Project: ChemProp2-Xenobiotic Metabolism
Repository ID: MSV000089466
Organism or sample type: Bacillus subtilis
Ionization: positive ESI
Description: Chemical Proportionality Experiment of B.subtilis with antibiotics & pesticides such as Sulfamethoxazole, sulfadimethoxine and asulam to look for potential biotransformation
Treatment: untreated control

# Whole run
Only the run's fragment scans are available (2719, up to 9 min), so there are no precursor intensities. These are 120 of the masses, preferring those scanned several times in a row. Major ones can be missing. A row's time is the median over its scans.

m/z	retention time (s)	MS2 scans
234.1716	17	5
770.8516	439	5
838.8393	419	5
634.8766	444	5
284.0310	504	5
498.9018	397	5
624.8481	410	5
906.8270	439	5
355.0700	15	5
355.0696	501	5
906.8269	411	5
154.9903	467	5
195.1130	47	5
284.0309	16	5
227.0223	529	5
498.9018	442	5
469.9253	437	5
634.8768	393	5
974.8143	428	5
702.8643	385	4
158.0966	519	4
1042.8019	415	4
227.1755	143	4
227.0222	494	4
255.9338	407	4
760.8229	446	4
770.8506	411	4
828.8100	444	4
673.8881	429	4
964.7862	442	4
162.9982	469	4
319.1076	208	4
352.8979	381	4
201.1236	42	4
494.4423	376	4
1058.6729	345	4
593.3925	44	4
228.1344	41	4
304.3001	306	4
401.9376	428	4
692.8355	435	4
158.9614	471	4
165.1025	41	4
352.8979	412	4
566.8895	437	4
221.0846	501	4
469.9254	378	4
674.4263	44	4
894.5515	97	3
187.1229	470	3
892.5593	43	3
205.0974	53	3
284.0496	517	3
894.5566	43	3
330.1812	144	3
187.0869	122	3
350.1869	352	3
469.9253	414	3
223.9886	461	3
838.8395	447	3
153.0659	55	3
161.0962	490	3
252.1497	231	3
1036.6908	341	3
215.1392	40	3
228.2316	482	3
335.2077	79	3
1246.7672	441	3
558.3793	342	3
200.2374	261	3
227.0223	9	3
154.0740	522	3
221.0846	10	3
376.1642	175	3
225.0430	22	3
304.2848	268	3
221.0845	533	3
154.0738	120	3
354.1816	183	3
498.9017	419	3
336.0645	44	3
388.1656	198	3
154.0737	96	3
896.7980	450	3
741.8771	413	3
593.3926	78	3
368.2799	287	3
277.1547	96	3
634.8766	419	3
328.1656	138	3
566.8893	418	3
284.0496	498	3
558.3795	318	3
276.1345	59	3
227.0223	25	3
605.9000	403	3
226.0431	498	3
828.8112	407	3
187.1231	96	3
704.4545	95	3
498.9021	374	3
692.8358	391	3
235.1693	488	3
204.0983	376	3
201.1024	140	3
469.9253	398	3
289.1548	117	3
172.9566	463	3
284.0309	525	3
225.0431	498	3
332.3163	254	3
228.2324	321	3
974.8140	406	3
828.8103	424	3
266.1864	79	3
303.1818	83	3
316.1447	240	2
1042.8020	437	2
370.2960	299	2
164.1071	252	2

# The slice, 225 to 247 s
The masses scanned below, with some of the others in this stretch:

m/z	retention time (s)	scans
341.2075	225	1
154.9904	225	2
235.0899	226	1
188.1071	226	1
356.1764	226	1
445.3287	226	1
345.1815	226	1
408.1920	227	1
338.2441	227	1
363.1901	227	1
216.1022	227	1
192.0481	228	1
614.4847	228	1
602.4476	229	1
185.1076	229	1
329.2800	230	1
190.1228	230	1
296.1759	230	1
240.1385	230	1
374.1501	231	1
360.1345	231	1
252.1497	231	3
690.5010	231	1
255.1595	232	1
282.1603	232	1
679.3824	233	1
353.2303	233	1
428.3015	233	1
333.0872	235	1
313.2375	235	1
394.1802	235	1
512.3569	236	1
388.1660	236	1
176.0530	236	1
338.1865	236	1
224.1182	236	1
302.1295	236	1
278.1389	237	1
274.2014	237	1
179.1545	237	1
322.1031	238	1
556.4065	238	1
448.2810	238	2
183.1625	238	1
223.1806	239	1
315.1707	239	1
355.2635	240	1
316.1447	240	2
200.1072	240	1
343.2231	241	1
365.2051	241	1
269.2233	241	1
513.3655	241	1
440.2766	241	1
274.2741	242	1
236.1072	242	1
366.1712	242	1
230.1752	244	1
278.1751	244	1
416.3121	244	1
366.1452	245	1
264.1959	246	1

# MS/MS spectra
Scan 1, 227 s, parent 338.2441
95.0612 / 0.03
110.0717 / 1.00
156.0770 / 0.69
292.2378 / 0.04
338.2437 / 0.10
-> Level 2: C18H31N3O3 | [M+H]+ | CCCCCCCCCCCC(=O)NC(Cc1c[nH]cn1)C(=O)O Ambiguous: His-C12:0 fits too.
Peak formulas, by exact mass: 95.0612 C5H7N2+ | 110.0717 C5H8N3+ | 156.0770 C6H10N3O2+ | 338.2437 C18H32N3O3+ (precursor)

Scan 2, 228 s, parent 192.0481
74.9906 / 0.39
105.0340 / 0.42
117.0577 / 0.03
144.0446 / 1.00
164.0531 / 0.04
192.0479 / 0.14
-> C10H10NOS+; most likely C10H9NOS as [M+H]+. No structure assigned. Estimated probability 0.96.
Peak formulas, by exact mass: 74.9906 C2H3OS+ | 105.0340 C7H5O+ loss of C3H5NS | 144.0446 C9H6NO+ loss of CH4S | 164.0531 C9H10NS+ loss of CO | 192.0479 C10H10NOS+ (precursor)
Candidates for C10H9NOS [M+H]+, with the chance of each: S-methyl 1H-indole-3-carbothioate, CSC(=O)c1c[nH]c2ccccc12 (24%) | CSC(=O)c1cc2ccccc2[nH]1 (in silico) (4%) | none of these (72%)

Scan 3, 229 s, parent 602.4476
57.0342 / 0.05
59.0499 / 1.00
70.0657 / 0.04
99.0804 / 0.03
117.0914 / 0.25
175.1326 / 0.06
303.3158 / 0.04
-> C29H64NO11+; most likely C29H60O11 as [M+NH4]+. No structure assigned. Estimated probability 0.91. Class: Organooxygen compounds.
Peak formulas, by exact mass: 57.0342 C3H5O+ | 59.0499 C3H7O+ | 117.0914 C6H13O2+ | 175.1326 C9H19O3+
Candidates for C29H60O11 [M+NH4]+, with the chance of each: CC(O)COC(C)COC(C)COC(C)COC(C)COC(C)COC(C)COC(C)COC(C)COCCO (in silico) (13%) | CC(CO)OCC(C)OCC(C)OCC(C)OCC(C)OCC(C)OCC(C)OCC(C)OCC(C)OCCO (in silico) (9%) | CCOCC(O)COC(C)COC(C)COC(C)COC(C)COC(C)COC(C)COC(C)COC(C)CO (4%) | none of these (74%)

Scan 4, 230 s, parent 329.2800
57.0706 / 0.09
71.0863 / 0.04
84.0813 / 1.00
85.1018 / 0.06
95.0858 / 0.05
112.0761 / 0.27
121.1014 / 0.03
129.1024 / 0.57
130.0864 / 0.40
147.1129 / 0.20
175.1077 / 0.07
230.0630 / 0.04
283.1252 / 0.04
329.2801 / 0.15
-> C18H37N2O3+; most likely C18H36N2O3 as [M+H]+. No structure assigned. Estimated probability 0.83. Class: Carboxylic acids and derivatives.
Peak formulas, by exact mass: 57.0706 C4H9+ | 71.0863 C5H11+ | 84.0813 C5H10N+ | 85.1018 C6H13+ | 95.0858 C7H11+ | 112.0761 C6H10NO+ | 129.1024 C6H13N2O+ | 130.0864 C6H12NO2+ | 147.1129 C6H15N2O2+ | 175.1077 C7H15N2O3+ | 329.2801 C18H37N2O3+ (precursor)
Candidates for C18H36N2O3 [M+H]+, with the chance of each: Lys-C12:0, CCCCCCCCCCCC(=O)NC(CCCCN)C(=O)O (28%) | Lauroyl Lysine, CCCCCCCCCCCC(=O)NCCCCC(N)C(=O)O (5%) | none of these (67%)

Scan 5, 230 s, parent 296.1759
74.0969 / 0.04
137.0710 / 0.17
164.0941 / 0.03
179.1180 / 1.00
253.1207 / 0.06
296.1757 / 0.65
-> C18H22N3O+; most likely C18H21N3O as [M+H]+. No structure assigned. Estimated probability 0.93. Class: Indoles and derivatives.
Peak formulas, by exact mass: 74.0969 C4H12N+ | 137.0710 C7H9N2O+ | 179.1180 C10H15N2O+ | 296.1757 C18H22N3O+ (precursor)
Candidates for C18H21N3O [M+H]+, with the chance of each: COc1nc(CC(C)C)cnc1Cc1c[nH]c2ccccc12 (20%) | Cc1nc(CC(C)C)c(=O)[nH]c1Cc1c[nH]c2ccccc12 (in silico) (7%) | CC(C)C(C)c1ncc(Cc2c[nH]c3ccccc23)[nH]c1=O (in silico) (5%) | none of these (68%)

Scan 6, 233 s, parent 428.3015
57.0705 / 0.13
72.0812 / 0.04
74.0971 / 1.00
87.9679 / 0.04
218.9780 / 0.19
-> Ion formula probably C23H42NO6+. A better scan would help confirm this. Estimated probability 0.90.
Peak formulas, by exact mass: 57.0705 C4H9+ | 74.0971 C4H12N+

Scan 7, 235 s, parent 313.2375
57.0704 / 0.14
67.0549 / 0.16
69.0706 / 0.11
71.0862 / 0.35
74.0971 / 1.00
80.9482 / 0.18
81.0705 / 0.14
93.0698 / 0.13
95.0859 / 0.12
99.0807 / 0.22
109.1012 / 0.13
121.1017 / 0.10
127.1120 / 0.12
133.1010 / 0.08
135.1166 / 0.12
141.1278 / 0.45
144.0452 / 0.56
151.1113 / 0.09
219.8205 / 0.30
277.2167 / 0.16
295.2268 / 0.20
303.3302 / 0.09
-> C18H33O4+; most likely C18H32O4 as [M+H]+. No structure assigned. Estimated probability 0.73.
Peak formulas, by exact mass: 57.0704 C4H9+ | 67.0549 C5H7+ | 69.0706 C5H9+ | 71.0862 C5H11+ | 81.0705 C6H9+ | 93.0698 C7H9+ | 95.0859 C7H11+ | 99.0807 C6H11O+ | 109.1012 C8H13+ | 121.1017 C9H13+ | 127.1120 C8H15O+ | 133.1010 C10H13+ | 135.1166 C10H15+ | 141.1278 C9H17O+ | 151.1113 C10H15O+ | 277.2167 C18H29O2+ loss of 2 H2O | 295.2268 C18H31O3+ loss of H2O

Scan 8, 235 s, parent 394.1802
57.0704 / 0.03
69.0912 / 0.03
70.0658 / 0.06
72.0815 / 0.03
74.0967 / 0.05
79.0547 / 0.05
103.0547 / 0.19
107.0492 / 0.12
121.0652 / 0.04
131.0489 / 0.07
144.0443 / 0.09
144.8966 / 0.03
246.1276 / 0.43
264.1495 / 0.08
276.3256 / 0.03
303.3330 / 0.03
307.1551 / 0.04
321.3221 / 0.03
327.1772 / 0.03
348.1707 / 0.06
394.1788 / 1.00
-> Low-mass fragments fit 144.0443 C9H6NO+, 121.0652 C8H9O+, 107.0492 C7H7O+, 103.0547 C8H7+, 79.0547 C6H7+, 74.0967 C4H12N+, 57.0704 C4H9+. No formula scored well. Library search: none.

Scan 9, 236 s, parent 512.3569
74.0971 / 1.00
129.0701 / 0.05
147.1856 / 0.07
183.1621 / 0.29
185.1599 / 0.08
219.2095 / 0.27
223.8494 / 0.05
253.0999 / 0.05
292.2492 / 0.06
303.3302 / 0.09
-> Low-mass fragments fit 129.0701 C10H9+, 74.0971 C4H12N+. No formula scored well. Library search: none.

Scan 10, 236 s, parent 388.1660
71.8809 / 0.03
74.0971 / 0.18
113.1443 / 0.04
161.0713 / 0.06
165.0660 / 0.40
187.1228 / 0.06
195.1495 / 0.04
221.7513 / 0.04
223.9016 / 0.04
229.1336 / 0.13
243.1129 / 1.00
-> Ion formula probably C23H22N3O3+. Estimated probability 0.52.
Peak formulas, by exact mass: 74.0971 C4H12N+ | 161.0713 C9H9N2O+ | 165.0660 C8H9N2O2+ | 187.1228 C12H15N2+ | 229.1336 C14H17N2O+ | 243.1129 C14H15N2O2+

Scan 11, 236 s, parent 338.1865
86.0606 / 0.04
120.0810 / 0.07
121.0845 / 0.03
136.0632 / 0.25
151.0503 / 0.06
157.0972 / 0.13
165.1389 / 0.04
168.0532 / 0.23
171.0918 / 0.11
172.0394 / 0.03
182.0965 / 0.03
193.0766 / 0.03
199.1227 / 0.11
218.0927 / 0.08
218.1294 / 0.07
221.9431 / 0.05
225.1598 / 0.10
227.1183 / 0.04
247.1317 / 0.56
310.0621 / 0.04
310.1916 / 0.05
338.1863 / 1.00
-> Ion formula probably C20H24N3O2+. Estimated probability 0.85.
Peak formulas, by exact mass: 86.0606 C4H8NO+ | 120.0810 C8H10N+ | 136.0632 C7H8N2O+• | 151.0503 C7H7N2O2+ | 157.0972 C7H13N2O2+ | 165.1389 C10H17N2+ | 171.0918 C11H11N2+ | 172.0394 C10H6NO2+ | 182.0965 C13H12N+ | 193.0766 C13H9N2+ | 199.1227 C13H15N2+ | 218.0927 C11H12N3O2+ | 218.1294 C12H16N3O+ | 227.1183 C14H15N2O+ | 247.1317 C13H17N3O2+• | 310.1916 C19H24N3O+ loss of CO | 338.1863 C20H24N3O2+ (precursor)

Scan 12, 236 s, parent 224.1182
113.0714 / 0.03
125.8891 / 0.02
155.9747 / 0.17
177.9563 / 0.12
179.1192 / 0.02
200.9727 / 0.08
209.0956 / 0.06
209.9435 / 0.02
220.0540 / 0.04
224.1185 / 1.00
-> Likely inorganic or metal-containing ion. Estimated probability 0.80.

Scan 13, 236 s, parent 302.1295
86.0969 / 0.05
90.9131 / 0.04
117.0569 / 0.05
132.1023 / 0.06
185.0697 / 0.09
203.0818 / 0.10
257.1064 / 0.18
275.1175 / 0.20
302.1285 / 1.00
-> Low-mass fragments fit 86.0969 C5H12N+. No formula scored well. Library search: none.

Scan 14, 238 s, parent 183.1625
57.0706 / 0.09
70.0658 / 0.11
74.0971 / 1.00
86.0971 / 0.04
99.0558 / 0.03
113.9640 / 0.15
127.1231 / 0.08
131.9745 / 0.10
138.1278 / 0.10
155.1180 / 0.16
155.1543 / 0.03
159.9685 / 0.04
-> Low-mass fragments fit 138.1278 C9H16N+, 127.1231 C7H15N2+, 70.0658 C4H8N+. No formula scored well. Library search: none.

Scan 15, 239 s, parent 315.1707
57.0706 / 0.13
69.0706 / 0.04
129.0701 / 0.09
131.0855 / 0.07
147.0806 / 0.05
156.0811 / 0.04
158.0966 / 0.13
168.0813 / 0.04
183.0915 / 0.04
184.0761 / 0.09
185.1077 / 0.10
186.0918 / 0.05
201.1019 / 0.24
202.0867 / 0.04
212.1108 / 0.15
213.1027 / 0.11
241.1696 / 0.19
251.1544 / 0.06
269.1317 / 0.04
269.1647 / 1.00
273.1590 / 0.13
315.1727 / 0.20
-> C18H23N2O3+; most likely C18H22N2O3 as [M+H]+. No structure assigned. Estimated probability 0.78. Class: Carboxylic acids and derivatives.
Peak formulas, by exact mass: 57.0706 C4H9+ | 69.0706 C5H9+ | 129.0701 C10H9+ | 131.0855 C10H11+ | 147.0806 C10H11O+ | 156.0811 C11H10N+ | 158.0966 C11H12N+ | 168.0813 C12H10N+ | 183.0915 C12H11N2+ | 184.0761 C12H10NO+ | 185.1077 C12H13N2+ | 186.0918 C12H12NO+ | 201.1019 C12H13N2O+ | 202.0867 C12H12NO2+ | 213.1027 C13H13N2O+ | 241.1696 C16H21N2+ loss of C2H2O3 | 251.1544 C17H19N2+ loss of CH2O2 + H2O | 269.1647 C17H21N2O+ loss of CH2O2 | 315.1727 C18H23N2O3+ (precursor)

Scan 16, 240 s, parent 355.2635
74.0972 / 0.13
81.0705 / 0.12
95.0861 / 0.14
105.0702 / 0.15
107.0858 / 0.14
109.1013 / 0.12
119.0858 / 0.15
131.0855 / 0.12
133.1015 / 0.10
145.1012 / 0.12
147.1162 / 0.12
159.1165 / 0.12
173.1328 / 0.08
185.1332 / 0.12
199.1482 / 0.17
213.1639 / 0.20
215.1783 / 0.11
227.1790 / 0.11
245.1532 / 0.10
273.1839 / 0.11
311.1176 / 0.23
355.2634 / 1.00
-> C24H35O2+; most likely C24H38O4 as [M+H-2H2O]+. No structure assigned. Estimated probability 1.00. Class: Steroids and steroid derivatives.
Peak formulas, by exact mass: 81.0705 C6H9+ | 95.0861 C7H11+ | 105.0702 C8H9+ | 107.0858 C8H11+ | 109.1013 C8H13+ | 119.0858 C9H11+ | 131.0855 C10H11+ | 133.1015 C10H13+ | 145.1012 C11H13+ | 147.1162 C11H15+ | 159.1165 C12H15+ | 173.1328 C13H17+ | 185.1332 C14H17+ | 199.1482 C15H19+ | 213.1639 C16H21+ | 227.1790 C17H23+ | 245.1532 C16H21O2+ | 355.2634 C24H35O2+ (precursor)

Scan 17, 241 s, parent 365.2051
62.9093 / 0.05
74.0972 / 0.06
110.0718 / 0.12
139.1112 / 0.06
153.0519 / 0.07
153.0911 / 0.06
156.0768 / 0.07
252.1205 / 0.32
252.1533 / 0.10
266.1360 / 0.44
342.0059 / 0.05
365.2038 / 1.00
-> C17H30N2NaO5+; most likely C17H30N2O5 as [M+Na]+. No structure assigned. Estimated probability 0.84. Class: Carboxylic acids and derivatives.
Peak formulas, by exact mass: 74.0972 C4H12N+ | 139.1112 C9H15O+ | 153.0911 C9H13O2+ | 252.1205 C11H19NNaO4+ | 266.1360 C12H21NNaO4+ loss of C5H9NO | 365.2038 C17H30N2NaO5+ (precursor)
Candidates for C17H30N2O5 [M+Na]+, with the chance of each: CC(C)CC(=O)C(=O)NC(CC(C)C)C(=O)NC(C(=O)O)C(C)C (in silico) (6%) | CCC(C)C(NC(=O)C(=O)CC(C)C)C(=O)NC(C(=O)O)C(C)C (in silico) (6%) | CCC(C)C(=O)C(=O)NC(CC(C)C)C(=O)NC(C(=O)O)C(C)C (in silico) (3%) | none of these (85%)

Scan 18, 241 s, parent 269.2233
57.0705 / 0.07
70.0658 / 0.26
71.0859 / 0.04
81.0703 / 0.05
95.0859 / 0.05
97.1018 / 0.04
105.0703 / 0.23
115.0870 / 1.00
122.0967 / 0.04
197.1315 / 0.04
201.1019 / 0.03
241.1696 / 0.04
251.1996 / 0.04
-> Ion formula probably C15H29N2O2+. Estimated probability 0.66.
Peak formulas, by exact mass: 57.0705 C4H9+ | 70.0658 C4H8N+ | 81.0703 C6H9+ | 95.0859 C7H11+ | 97.1018 C7H13+ | 105.0703 C8H9+ | 115.0870 C5H11N2O+

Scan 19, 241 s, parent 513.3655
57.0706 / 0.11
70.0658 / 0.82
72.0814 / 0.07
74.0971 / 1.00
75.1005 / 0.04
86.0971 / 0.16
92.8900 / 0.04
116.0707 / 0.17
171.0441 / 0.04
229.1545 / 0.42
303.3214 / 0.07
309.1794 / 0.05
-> Low-mass fragments fit 116.0707 C5H10NO2+, 86.0971 C5H12N+, 72.0814 C4H10N+. No formula scored well. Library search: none.

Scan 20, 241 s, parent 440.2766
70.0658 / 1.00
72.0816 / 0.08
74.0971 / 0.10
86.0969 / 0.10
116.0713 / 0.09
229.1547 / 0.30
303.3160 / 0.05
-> C22H38N3O6+; most likely C22H37N3O6 as [M+H]+. No structure assigned. Estimated probability 0.82.
Peak formulas, by exact mass: 70.0658 C4H8N+ | 72.0816 C4H10N+ | 74.0971 C4H12N+ | 86.0969 C5H12N+ | 116.0713 C5H10NO2+ | 229.1547 C11H21N2O3+

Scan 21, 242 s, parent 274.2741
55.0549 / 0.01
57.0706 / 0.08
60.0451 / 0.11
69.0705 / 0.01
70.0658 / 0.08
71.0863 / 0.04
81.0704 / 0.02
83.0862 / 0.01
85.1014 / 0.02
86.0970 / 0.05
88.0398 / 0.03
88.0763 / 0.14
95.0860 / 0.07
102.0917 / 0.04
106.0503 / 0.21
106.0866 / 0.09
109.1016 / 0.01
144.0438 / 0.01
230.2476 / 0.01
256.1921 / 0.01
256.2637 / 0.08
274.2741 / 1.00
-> Composition C16H36NO2+; not identified further. Estimated probability 1.00. Class: Fatty Acyls.
Peak formulas, by exact mass: 55.0549 C4H7+ | 57.0706 C4H9+ | 69.0705 C5H9+ | 71.0863 C5H11+ | 81.0704 C6H9+ | 83.0862 C6H11+ | 85.1014 C6H13+ | 95.0860 C7H11+ | 109.1016 C8H13+ | 230.2476 C14H32NO+ loss of C2H4O | 256.2637 C16H34NO+ loss of H2O | 274.2741 C16H36NO2+ (precursor)

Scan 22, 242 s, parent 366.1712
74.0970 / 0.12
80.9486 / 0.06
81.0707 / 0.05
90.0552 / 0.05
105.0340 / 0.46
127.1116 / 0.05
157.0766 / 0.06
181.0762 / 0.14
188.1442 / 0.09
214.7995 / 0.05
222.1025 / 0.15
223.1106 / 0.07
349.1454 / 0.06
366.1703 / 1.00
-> Ion formula probably C22H24NO4+. Estimated probability 0.63.
Peak formulas, by exact mass: 74.0970 C4H12N+ | 81.0707 C6H9+ | 90.0552 C3H8NO2+ | 105.0340 C7H5O+ | 127.1116 C8H15O+ | 188.1442 C13H18N+ | 366.1703 C22H24NO4+ (precursor)

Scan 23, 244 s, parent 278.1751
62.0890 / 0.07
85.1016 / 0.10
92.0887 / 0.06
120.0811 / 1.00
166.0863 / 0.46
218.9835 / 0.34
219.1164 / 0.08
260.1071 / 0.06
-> [M+H]+ of C16H23NO3; best candidate, uncertain: Phe-C7:0, CCCCCCC(=O)NC(Cc1ccccc1)C(=O)O. Estimated probability 0.52. Class: Carboxylic acids and derivatives.
Peak formulas, by exact mass: 85.1016 C6H13+ | 120.0811 C8H10N+ | 166.0863 C9H12NO2+
Candidates for C16H23NO3 [M+H]+, with the chance of each: Phe-C7:0, CCCCCCC(=O)NC(Cc1ccccc1)C(=O)O (52%) | none of these (48%)

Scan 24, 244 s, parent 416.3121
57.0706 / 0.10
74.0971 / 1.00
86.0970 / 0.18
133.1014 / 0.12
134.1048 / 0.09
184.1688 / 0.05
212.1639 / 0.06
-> Low-mass fragments fit 133.1014 C10H13+, 86.0970 C5H12N+. No formula scored well. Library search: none.

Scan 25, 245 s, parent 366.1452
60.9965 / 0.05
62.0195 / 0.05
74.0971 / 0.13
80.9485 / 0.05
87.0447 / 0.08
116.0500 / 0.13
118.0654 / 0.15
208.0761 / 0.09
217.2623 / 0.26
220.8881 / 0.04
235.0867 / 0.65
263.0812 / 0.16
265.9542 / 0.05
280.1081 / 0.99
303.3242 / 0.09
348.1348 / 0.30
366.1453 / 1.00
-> C20H20N3O4+; most likely C20H19N3O4 as [M+H]+. No structure assigned. Estimated probability 0.89.
Peak formulas, by exact mass: 74.0971 C4H12N+ | 87.0447 C4H7O2+ | 116.0500 C8H6N+ | 118.0654 C8H8N+ | 208.0761 C14H10NO+ | 235.0867 C15H11N2O+ | 263.0812 C16H11N2O2+ | 280.1081 C16H14N3O2+ loss of C4H6O2 | 348.1348 C20H18N3O3+ loss of H2O | 366.1453 C20H20N3O4+ (precursor)

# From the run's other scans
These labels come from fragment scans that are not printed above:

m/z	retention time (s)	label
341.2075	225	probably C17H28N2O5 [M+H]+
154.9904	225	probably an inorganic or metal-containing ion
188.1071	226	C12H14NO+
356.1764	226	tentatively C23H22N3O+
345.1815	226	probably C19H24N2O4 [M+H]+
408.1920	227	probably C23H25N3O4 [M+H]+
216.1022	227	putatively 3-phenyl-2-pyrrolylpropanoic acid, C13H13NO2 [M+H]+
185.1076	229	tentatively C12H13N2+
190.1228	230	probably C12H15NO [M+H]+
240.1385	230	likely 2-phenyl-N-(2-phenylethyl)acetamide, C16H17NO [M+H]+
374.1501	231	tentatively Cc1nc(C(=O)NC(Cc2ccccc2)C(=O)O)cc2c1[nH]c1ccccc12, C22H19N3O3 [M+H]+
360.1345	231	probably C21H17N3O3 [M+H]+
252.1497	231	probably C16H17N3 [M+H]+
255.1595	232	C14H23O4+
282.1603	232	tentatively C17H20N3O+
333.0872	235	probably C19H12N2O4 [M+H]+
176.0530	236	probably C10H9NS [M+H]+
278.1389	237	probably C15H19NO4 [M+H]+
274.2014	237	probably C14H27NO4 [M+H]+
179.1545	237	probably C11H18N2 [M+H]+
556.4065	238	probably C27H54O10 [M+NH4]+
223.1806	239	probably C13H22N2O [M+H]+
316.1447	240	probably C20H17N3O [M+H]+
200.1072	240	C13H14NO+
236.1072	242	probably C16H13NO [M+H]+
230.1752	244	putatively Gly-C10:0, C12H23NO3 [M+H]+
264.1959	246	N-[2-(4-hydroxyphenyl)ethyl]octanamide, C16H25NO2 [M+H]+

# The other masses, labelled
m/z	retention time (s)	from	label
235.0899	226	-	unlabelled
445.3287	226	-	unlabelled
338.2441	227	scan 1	putatively CCCCCCCCCCCC(=O)NC(Cc1c[nH]cn1)C(=O)O or an isomer, C18H31N3O3 [M+H]+
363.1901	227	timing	probably [M+Na]+ of the molecule that gives 341.2075 (C17H28N2O5)
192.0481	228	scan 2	probably C10H9NOS [M+H]+
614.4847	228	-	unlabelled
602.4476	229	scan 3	probably C29H60O11 [M+NH4]+
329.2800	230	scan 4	probably C18H36N2O3 [M+H]+
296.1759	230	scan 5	probably C18H21N3O [M+H]+
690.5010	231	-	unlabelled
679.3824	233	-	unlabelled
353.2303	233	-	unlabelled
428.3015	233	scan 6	tentatively C23H42NO6+
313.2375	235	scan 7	probably C18H32O4 [M+H]+
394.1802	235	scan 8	unlabelled
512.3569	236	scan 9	unlabelled
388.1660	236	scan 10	tentatively C23H22N3O3+
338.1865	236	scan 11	tentatively C20H24N3O2+
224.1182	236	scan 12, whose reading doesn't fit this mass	unlabelled
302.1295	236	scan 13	unlabelled
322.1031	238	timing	probably [M+2Na-H]+ of the molecule that gives 278.1389 (C15H19NO4)
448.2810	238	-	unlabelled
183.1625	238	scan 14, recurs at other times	unlabelled (perhaps background, or a peak's tail)
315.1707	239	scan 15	probably C18H22N2O3 [M+H]+
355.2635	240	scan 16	probably C24H38O4 [M+H-2H2O]+
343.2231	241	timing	probably [M+H]+ of the molecule that gives 365.2051 (C17H30N2O5)
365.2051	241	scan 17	probably C17H30N2O5 [M+Na]+
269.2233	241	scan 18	tentatively C15H29N2O2+
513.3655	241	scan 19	unlabelled
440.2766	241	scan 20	probably C22H37N3O6 [M+H]+
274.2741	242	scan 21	C16H36NO2+
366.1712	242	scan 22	tentatively C22H24NO4+
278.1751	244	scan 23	tentatively Phe-C7:0, C16H23NO3 [M+H]+
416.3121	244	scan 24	unlabelled
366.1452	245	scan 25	probably C20H19N3O4 [M+H]+

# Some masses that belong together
- At 225 s, 2 masses probably come from one molecule, C17H28N2O5: 341.2075 [M+H]+ and 363.1901 [M+Na]+.
- At 237 s, 2 masses probably come from one molecule, C15H19NO4: 278.1389 [M+H]+ and 322.1031 [M+2Na-H]+.
- At 241 s, 2 masses probably come from one molecule, C17H30N2O5: 365.2051 [M+Na]+ and 343.2231 [M+H]+.